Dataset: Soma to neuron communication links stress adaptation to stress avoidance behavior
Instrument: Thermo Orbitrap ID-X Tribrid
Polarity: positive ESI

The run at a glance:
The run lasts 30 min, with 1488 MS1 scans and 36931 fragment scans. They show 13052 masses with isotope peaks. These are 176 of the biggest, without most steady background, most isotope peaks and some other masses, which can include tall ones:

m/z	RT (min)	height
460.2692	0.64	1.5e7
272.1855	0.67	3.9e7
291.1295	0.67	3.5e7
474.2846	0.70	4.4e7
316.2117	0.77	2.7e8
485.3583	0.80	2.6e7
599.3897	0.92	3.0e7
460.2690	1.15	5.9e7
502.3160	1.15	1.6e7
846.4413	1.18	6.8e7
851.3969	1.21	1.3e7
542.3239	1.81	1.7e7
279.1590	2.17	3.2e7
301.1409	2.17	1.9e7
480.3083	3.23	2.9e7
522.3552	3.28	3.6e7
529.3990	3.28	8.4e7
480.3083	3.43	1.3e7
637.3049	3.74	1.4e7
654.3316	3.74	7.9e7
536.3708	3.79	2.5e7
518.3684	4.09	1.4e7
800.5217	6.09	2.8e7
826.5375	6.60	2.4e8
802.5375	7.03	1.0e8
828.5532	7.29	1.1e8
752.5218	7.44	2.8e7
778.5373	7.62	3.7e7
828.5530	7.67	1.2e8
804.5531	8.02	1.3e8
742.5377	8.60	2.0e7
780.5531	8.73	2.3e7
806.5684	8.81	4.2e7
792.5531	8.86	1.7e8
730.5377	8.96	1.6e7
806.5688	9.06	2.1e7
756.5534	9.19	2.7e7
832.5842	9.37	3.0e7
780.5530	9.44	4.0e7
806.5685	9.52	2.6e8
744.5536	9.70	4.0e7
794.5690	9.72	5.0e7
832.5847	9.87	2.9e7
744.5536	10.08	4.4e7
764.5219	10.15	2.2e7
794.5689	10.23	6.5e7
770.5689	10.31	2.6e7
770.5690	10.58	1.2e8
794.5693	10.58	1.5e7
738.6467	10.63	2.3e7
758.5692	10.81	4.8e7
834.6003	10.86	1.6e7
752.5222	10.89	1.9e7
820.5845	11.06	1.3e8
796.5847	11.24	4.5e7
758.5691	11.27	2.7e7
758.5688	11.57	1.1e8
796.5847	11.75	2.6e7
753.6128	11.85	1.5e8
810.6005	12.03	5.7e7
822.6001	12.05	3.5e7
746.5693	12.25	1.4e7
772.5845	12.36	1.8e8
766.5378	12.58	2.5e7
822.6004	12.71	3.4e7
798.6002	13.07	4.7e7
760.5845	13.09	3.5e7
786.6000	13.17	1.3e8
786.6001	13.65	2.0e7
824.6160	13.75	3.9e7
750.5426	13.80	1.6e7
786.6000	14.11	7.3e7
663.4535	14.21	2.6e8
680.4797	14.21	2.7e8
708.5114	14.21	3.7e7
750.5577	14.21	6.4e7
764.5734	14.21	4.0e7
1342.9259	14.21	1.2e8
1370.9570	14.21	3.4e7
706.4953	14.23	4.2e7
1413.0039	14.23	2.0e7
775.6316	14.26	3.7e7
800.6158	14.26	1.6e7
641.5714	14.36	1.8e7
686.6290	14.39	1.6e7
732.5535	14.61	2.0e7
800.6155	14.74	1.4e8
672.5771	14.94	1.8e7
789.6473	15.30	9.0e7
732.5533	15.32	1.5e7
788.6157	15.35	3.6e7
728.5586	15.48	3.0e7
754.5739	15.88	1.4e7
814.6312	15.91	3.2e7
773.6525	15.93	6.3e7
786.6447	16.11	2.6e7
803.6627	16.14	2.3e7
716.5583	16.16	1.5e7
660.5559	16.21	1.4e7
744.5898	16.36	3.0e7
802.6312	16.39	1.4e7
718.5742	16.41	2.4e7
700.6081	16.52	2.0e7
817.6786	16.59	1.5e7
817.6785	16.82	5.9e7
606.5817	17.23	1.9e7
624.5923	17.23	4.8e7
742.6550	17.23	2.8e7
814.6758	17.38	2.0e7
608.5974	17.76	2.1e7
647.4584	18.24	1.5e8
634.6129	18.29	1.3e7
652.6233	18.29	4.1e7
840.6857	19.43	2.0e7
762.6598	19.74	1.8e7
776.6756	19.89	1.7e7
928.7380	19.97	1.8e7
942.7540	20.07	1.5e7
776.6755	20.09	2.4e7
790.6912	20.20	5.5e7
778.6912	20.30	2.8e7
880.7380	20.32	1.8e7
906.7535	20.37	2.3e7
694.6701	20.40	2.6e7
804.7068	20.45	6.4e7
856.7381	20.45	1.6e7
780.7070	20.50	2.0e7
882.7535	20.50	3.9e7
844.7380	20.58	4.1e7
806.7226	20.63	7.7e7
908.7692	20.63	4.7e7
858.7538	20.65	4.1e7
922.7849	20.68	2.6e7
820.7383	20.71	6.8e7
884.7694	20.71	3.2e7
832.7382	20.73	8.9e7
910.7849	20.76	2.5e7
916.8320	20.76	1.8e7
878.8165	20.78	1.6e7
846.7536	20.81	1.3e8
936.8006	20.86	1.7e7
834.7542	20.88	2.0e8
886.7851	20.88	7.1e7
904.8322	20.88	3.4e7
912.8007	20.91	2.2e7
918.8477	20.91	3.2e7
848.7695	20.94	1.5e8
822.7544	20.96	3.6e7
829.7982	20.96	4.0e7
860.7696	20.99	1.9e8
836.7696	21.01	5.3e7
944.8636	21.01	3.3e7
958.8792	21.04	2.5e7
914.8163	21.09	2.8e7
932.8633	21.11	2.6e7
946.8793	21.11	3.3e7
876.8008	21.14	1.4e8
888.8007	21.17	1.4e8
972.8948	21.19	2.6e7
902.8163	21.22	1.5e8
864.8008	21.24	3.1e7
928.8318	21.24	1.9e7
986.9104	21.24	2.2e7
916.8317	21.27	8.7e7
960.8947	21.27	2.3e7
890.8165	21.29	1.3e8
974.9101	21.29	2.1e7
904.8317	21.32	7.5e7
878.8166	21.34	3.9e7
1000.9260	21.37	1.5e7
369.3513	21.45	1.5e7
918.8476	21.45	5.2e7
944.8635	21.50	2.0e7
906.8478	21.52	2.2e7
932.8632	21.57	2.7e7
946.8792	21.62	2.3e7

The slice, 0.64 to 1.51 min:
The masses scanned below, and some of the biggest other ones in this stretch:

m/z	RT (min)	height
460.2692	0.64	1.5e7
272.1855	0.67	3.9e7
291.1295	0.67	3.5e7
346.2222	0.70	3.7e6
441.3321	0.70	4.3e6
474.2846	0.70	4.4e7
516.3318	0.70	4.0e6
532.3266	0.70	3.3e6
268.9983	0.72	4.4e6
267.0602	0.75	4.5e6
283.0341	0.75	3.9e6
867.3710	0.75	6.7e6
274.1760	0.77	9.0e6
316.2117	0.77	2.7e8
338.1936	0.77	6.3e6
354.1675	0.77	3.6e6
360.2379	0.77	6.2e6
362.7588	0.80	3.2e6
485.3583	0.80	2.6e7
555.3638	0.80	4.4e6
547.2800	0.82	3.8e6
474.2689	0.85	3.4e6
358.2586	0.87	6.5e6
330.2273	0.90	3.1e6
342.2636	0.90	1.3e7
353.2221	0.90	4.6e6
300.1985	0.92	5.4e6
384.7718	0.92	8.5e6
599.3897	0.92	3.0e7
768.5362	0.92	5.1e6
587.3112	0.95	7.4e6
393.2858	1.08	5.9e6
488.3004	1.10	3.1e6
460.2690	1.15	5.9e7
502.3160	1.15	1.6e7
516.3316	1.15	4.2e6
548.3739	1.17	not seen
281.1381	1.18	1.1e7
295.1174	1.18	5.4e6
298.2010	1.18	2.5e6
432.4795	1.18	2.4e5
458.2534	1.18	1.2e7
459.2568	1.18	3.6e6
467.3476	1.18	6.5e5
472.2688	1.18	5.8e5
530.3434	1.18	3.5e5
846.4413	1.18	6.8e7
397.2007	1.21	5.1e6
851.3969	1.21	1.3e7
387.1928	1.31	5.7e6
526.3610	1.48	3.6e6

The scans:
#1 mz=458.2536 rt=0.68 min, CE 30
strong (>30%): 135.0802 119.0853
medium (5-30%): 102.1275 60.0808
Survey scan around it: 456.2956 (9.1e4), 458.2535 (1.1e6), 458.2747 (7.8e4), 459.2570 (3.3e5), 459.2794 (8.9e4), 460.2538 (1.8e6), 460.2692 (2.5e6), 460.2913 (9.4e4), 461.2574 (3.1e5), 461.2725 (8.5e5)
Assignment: Tentative formulas, best first: C26H36NO6+ 0.86. Under C26H36NO6+: peaks explained: 135.0802 C9H11O+, 119.0853 C9H11+, 102.1275 C6H16N+, 60.0808 C3H10N+. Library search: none.

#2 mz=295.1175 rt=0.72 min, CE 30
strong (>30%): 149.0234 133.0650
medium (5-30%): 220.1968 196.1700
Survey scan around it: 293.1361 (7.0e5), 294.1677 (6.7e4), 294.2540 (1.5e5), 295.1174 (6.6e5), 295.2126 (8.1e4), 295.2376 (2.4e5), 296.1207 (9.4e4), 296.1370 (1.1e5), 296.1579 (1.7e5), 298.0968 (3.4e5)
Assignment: Best ion formula, uncertain: C15H19O6+.
Peaks: 149.0234: C8H5O3+ | 133.0650: C9H9O+

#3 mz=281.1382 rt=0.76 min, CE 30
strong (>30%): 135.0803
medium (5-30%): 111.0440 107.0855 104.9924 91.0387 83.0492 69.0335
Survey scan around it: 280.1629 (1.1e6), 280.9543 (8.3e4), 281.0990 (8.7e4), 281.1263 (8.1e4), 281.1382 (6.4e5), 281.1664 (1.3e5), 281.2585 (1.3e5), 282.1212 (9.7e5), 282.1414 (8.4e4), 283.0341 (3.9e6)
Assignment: Composition C15H21O5+; not identified further.
Chance of each structure for C15H22O6 [M+H-H2O]+: 0.27 Cc1ccc(C2OC(CO)C(O)C(C(O)CO)O2)cc1C | 0.09 Cc1ccc(C2OCC(O)C(C(O)C(O)CO)O2)cc1C | 0.07 Cc1ccc(C2OCC(O)C(C(O)C(O)CO)O2)c(C)c1 | 0.57 something else
Peaks: 135.0803: C9H11O+ | 111.0440: C6H7O2+ | 107.0855: C8H11+ | 91.0387: C3H7O3+ | 83.0492: C5H7O+ | 69.0335: C4H5O+

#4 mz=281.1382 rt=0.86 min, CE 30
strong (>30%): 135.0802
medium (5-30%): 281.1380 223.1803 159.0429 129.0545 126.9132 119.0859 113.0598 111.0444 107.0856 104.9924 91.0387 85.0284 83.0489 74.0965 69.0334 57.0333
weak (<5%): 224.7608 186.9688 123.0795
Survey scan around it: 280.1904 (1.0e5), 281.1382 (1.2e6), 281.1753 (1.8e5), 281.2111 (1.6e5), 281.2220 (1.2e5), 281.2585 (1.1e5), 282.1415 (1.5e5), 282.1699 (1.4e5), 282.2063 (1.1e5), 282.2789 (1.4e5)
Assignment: Composition C15H21O5+; not identified further.
Chance of each structure for C15H22O6 [M+H-H2O]+: 0.27 Cc1ccc(C2OC(CO)C(O)C(C(O)CO)O2)cc1C | 0.09 Cc1ccc(C2OCC(O)C(C(O)C(O)CO)O2)cc1C | 0.07 Cc1ccc(C2OCC(O)C(C(O)C(O)CO)O2)c(C)c1 | 0.57 something else
Peaks: 281.1380: precursor | 135.0802: C9H11O+ | 129.0545: C6H9O3+ | 123.0795: C8H11O+ | 119.0859: C9H11+ | 113.0598: C6H9O2+ | 111.0444: C6H7O2+ | 107.0856: C8H11+ | 91.0387: C3H7O3+ | 85.0284: C4H5O2+ | 83.0489: C5H7O+ | 69.0334: C4H5O+ | 57.0333: C3H5O+

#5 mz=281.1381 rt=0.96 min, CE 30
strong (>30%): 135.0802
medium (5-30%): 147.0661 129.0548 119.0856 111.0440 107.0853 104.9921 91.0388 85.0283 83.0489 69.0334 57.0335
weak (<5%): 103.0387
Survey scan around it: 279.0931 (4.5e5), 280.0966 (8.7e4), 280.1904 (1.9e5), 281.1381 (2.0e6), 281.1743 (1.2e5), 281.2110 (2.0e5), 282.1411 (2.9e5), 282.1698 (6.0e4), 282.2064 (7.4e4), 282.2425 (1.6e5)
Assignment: Composition C15H21O5+; not identified further.
Chance of each structure for C15H22O6 [M+H-H2O]+: 0.27 Cc1ccc(C2OC(CO)C(O)C(C(O)CO)O2)cc1C | 0.09 Cc1ccc(C2OCC(O)C(C(O)C(O)CO)O2)cc1C | 0.07 Cc1ccc(C2OCC(O)C(C(O)C(O)CO)O2)c(C)c1 | 0.57 something else
Peaks: 135.0802: C9H11O+ | 129.0548: C6H9O3+ | 119.0856: C9H11+ | 111.0440: C6H7O2+ | 107.0853: C8H11+ | 103.0387: C4H7O3+ | 91.0388: C3H7O3+ | 85.0283: C4H5O2+ | 83.0489: C5H7O+ | 69.0334: C4H5O+ | 57.0335: C3H5O+

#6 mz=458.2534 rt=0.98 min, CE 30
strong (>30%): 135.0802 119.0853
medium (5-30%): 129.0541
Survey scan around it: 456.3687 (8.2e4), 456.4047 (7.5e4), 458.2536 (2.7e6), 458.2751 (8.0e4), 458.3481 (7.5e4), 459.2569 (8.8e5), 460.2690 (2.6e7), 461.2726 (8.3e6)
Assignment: Level 4: C26H36NO6+.
Peaks: 135.0802: C9H11O+ | 129.0541: C6H9O3+ | 119.0853: C9H11+

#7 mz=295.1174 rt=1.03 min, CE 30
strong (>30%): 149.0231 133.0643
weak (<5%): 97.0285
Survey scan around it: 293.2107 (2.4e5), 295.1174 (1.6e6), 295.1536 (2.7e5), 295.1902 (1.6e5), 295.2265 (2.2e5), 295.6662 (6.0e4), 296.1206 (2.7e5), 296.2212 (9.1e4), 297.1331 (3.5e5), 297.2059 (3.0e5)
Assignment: Best ion formula, uncertain: C15H19O6+.
Peaks: 149.0231: C8H5O3+ | 133.0643: C9H9O+ | 97.0285: C5H5O2+

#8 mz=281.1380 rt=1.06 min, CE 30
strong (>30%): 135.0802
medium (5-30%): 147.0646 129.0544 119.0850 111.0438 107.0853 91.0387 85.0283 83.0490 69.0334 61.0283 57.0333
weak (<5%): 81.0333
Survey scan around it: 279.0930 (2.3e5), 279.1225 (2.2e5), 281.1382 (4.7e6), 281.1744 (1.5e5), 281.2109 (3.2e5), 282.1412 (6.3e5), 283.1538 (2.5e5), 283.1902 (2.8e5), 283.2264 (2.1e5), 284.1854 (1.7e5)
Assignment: Composition C15H21O5+; not identified further.
Chance of each structure for C15H22O6 [M+H-H2O]+: 0.27 Cc1ccc(C2OC(CO)C(O)C(C(O)CO)O2)cc1C | 0.09 Cc1ccc(C2OCC(O)C(C(O)C(O)CO)O2)cc1C | 0.07 Cc1ccc(C2OCC(O)C(C(O)C(O)CO)O2)c(C)c1 | 0.57 something else
Peaks: 147.0646: C6H11O4+ | 135.0802: C9H11O+ | 129.0544: C6H9O3+ | 119.0850: C9H11+ | 111.0438: C6H7O2+ | 107.0853: C8H11+ | 91.0387: C3H7O3+ | 85.0283: C4H5O2+ | 83.0490: C5H7O+ | 81.0333: C5H5O+ | 69.0334: C4H5O+ | 61.0283: C2H5O2+ | 57.0333: C3H5O+

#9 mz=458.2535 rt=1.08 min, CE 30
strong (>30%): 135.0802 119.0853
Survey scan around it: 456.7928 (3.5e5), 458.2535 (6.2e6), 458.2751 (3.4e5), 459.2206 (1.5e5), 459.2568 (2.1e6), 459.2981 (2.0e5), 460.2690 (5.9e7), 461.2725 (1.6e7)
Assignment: Precursor ion composition C26H36NO6+; no structure assigned.
Peaks: 135.0802: C9H11O+ | 119.0853: C9H11+

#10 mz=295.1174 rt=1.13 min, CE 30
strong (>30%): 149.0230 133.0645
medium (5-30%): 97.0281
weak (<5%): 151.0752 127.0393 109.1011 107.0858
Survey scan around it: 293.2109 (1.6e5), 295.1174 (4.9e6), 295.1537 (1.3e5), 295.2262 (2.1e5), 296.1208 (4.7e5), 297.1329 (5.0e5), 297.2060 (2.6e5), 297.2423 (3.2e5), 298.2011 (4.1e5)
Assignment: Composition C15H19O6+; not identified further.
Peaks: 151.0752: C9H11O2+ | 149.0230: C8H5O3+ | 133.0645: C9H9O+ | 127.0393: C6H7O3+ | 109.1011: C8H13+ | 107.0858: C8H11+ | 97.0281: C5H5O2+

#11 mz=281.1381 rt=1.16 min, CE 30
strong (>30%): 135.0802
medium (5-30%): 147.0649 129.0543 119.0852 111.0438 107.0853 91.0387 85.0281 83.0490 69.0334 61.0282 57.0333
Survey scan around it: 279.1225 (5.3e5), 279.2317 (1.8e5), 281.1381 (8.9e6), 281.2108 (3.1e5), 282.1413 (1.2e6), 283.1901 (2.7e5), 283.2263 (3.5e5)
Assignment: Composition C15H21O5+; not identified further.
Chance of each structure for C15H22O6 [M+H-H2O]+: 0.27 Cc1ccc(C2OC(CO)C(O)C(C(O)CO)O2)cc1C | 0.09 Cc1ccc(C2OCC(O)C(C(O)C(O)CO)O2)cc1C | 0.07 Cc1ccc(C2OCC(O)C(C(O)C(O)CO)O2)c(C)c1 | 0.57 something else
Peaks: 147.0649: C6H11O4+ | 135.0802: C9H11O+ | 129.0543: C6H9O3+ | 119.0852: C9H11+ | 111.0438: C6H7O2+ | 107.0853: C8H11+ | 91.0387: C3H7O3+ | 85.0281: C4H5O2+ | 83.0490: C5H7O+ | 69.0334: C4H5O+ | 61.0282: C2H5O2+ | 57.0333: C3H5O+

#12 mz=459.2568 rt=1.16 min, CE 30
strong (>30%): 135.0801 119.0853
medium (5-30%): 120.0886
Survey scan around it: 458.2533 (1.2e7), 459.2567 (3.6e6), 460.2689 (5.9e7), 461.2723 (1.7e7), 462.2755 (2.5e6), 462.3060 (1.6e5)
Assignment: By mass alone: 135.0801 C9H11O+, 119.0853 C9H11+. Formula: undetermined. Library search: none.

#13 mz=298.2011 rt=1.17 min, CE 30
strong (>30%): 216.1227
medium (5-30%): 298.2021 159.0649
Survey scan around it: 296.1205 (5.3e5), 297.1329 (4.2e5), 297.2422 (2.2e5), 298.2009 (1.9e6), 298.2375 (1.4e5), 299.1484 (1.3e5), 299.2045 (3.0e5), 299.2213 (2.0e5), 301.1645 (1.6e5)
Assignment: Composition C16H28NO4+; not identified further.
Peaks: 298.2021: precursor | 216.1227: C10H18NO4+ loss of C6H10 | 159.0649: C7H11O4+

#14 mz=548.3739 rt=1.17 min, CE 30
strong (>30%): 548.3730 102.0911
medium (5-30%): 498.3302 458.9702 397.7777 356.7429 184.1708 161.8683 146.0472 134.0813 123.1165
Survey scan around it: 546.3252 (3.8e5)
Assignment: By mass alone: 134.0813 C5H12NO3+, 123.1165 C9H15+, 102.0911 C5H12NO+. Tentative formulas, best first: C35H50NO4+ 0.23. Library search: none.

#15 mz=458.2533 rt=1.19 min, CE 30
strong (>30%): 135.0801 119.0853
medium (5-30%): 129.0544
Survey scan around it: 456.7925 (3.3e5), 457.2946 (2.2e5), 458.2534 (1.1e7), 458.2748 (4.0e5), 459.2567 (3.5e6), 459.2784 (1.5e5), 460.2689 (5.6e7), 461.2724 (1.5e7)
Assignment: The ion is best explained as C26H36NO6+.
Peaks: 135.0801: C9H11O+ | 129.0544: C6H9O3+ | 119.0853: C9H11+

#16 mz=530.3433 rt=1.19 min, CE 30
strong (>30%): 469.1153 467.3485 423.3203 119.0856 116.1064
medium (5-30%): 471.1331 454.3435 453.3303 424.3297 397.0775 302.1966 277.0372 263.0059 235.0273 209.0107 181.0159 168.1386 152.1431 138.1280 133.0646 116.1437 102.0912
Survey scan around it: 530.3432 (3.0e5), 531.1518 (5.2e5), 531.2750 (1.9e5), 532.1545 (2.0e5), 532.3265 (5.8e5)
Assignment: By mass alone: 152.1431 C10H18N+, 119.0856 C9H11+, 116.1064 C6H14NO+, 102.0912 C5H12NO+. Formula: undetermined. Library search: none.

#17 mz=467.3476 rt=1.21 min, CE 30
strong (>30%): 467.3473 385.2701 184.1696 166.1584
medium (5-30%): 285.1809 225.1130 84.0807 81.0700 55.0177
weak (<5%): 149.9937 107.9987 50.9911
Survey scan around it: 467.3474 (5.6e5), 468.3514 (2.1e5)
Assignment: Precursor ion composition C26H47N2O5+; no structure assigned.
Peaks: 467.3473: precursor | 385.2701: C20H37N2O5+ loss of C6H10 | 285.1809: C14H25N2O4+ | 184.1696: C11H22NO+ | 166.1584: C11H20N+ | 84.0807: C5H10N+ | 81.0700: C6H9+ | 55.0177: C3H3O+

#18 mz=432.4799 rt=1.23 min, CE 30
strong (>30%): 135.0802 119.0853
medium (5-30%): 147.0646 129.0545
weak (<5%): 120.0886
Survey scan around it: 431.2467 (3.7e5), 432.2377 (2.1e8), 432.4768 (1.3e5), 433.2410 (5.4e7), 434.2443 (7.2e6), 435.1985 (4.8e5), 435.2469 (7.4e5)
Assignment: By mass alone: 147.0646 C6H11O4+, 135.0802 C9H11O+, 129.0545 C6H9O3+, 119.0853 C9H11+. Formula: undetermined. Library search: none. The spectrum may be mixed.

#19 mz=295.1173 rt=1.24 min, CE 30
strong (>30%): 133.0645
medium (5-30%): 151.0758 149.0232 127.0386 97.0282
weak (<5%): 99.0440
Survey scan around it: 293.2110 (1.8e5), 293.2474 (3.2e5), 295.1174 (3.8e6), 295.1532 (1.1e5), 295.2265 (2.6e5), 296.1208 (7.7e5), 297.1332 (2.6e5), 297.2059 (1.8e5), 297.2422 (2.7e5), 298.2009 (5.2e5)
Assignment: Composition C15H19O6+; not identified further.
Peaks: 151.0758: C9H11O2+ | 149.0232: C8H5O3+ | 133.0645: C9H9O+ | 127.0386: C6H7O3+ | 99.0440: C5H7O2+ | 97.0282: C5H5O2+

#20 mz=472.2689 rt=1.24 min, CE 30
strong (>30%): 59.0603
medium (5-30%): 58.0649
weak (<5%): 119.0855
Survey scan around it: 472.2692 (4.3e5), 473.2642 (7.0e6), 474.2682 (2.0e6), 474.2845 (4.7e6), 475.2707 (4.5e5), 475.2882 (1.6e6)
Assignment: By mass alone: 59.0603 C2H7N2+, 58.0649 C3H8N+. Formula: undetermined. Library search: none.

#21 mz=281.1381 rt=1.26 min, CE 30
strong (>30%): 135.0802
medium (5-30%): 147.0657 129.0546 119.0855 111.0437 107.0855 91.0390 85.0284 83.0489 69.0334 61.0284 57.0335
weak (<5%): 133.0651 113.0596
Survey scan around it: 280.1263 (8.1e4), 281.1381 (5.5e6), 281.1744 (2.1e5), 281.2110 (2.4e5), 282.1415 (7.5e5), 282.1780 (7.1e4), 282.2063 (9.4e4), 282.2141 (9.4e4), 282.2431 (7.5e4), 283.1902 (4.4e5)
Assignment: Composition C15H21O5+; not identified further.
Chance of each structure for C15H22O6 [M+H-H2O]+: 0.27 Cc1ccc(C2OC(CO)C(O)C(C(O)CO)O2)cc1C | 0.09 Cc1ccc(C2OCC(O)C(C(O)C(O)CO)O2)cc1C | 0.07 Cc1ccc(C2OCC(O)C(C(O)C(O)CO)O2)c(C)c1 | 0.57 something else
Peaks: 147.0657: C6H11O4+ | 135.0802: C9H11O+ | 133.0651: C9H9O+ | 129.0546: C6H9O3+ | 119.0855: C9H11+ | 113.0596: C6H9O2+ | 111.0437: C6H7O2+ | 107.0855: C8H11+ | 91.0390: C3H7O3+ | 85.0284: C4H5O2+ | 83.0489: C5H7O+ | 69.0334: C4H5O+ | 61.0284: C2H5O2+ | 57.0335: C3H5O+

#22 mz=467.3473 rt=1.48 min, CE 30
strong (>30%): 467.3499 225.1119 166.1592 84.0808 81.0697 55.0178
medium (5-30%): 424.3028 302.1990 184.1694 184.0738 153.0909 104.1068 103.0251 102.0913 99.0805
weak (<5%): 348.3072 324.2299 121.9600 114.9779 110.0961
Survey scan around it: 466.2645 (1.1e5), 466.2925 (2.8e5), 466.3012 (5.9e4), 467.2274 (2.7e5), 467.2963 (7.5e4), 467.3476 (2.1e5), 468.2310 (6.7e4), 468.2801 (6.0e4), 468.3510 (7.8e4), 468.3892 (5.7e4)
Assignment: Tentative formulas, best first: C26H47N2O5+ 0.76. Under C26H47N2O5+: peaks explained: 225.1119 C12H17O4+, 184.1694 C11H22NO+, 166.1592 C11H20N+, 153.0909 C9H13O2+, 110.0961 C7H12N+, 104.1068 C5H14NO+, 102.0913 C5H12NO+, 99.0805 C6H11O+, 84.0808 C5H10N+, 81.0697 C6H9+, 55.0178 C3H3O+. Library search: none. The spectrum may be mixed.

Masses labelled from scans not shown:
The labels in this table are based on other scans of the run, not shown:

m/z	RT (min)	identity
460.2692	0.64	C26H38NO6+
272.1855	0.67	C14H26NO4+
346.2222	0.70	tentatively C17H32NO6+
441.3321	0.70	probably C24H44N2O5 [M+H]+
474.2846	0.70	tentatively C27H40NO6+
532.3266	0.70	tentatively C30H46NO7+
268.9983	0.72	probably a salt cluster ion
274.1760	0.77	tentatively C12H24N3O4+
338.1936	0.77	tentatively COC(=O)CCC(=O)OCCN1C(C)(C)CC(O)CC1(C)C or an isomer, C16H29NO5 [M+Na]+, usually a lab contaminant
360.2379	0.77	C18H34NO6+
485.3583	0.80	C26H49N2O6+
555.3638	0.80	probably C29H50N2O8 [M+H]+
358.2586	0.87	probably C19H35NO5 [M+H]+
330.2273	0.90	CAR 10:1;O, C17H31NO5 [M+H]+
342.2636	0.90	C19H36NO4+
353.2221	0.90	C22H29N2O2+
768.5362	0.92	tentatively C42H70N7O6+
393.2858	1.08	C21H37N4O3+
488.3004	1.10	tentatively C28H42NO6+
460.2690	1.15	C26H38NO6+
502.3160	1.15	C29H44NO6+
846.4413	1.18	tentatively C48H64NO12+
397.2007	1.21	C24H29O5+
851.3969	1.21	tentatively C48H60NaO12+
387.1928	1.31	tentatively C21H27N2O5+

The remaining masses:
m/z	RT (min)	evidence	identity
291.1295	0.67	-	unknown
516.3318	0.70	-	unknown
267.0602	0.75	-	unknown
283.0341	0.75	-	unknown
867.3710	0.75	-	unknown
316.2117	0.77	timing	probably [M+H]+ of the molecule that gives 338.1936 (tentatively COC(=O)CCC(=O)OCCN1C(C)(C)CC(O)CC1(C)C or an isomer), usually a lab contaminant
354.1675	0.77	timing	probably [M+K]+ of the molecule that gives 338.1936 (tentatively COC(=O)CCC(=O)OCCN1C(C)(C)CC(O)CC1(C)C or an isomer), usually a lab contaminant
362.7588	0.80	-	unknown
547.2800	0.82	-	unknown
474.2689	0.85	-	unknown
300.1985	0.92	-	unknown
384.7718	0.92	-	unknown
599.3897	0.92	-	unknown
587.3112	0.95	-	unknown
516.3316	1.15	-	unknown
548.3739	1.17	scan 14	unknown
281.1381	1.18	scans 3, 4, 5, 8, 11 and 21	C15H21O5+
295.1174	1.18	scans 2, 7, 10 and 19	tentatively C15H19O6+
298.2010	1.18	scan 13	C16H28NO4+
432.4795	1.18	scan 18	unknown
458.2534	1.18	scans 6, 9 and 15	C26H36NO6+
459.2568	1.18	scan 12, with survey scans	probably an isotope peak of 458.2534
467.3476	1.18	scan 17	C26H47N2O5+
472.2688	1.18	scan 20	unknown
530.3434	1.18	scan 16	unknown
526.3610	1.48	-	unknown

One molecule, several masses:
- At 0.77 min, 3 masses probably come from one molecule, tentatively COC(=O)CCC(=O)OCCN1C(C)(C)CC(O)CC1(C)C or an isomer (C16H29NO5), usually a lab contaminant: 338.1936 [M+Na]+, 316.2117 [M+H]+ and 354.1675 [M+K]+.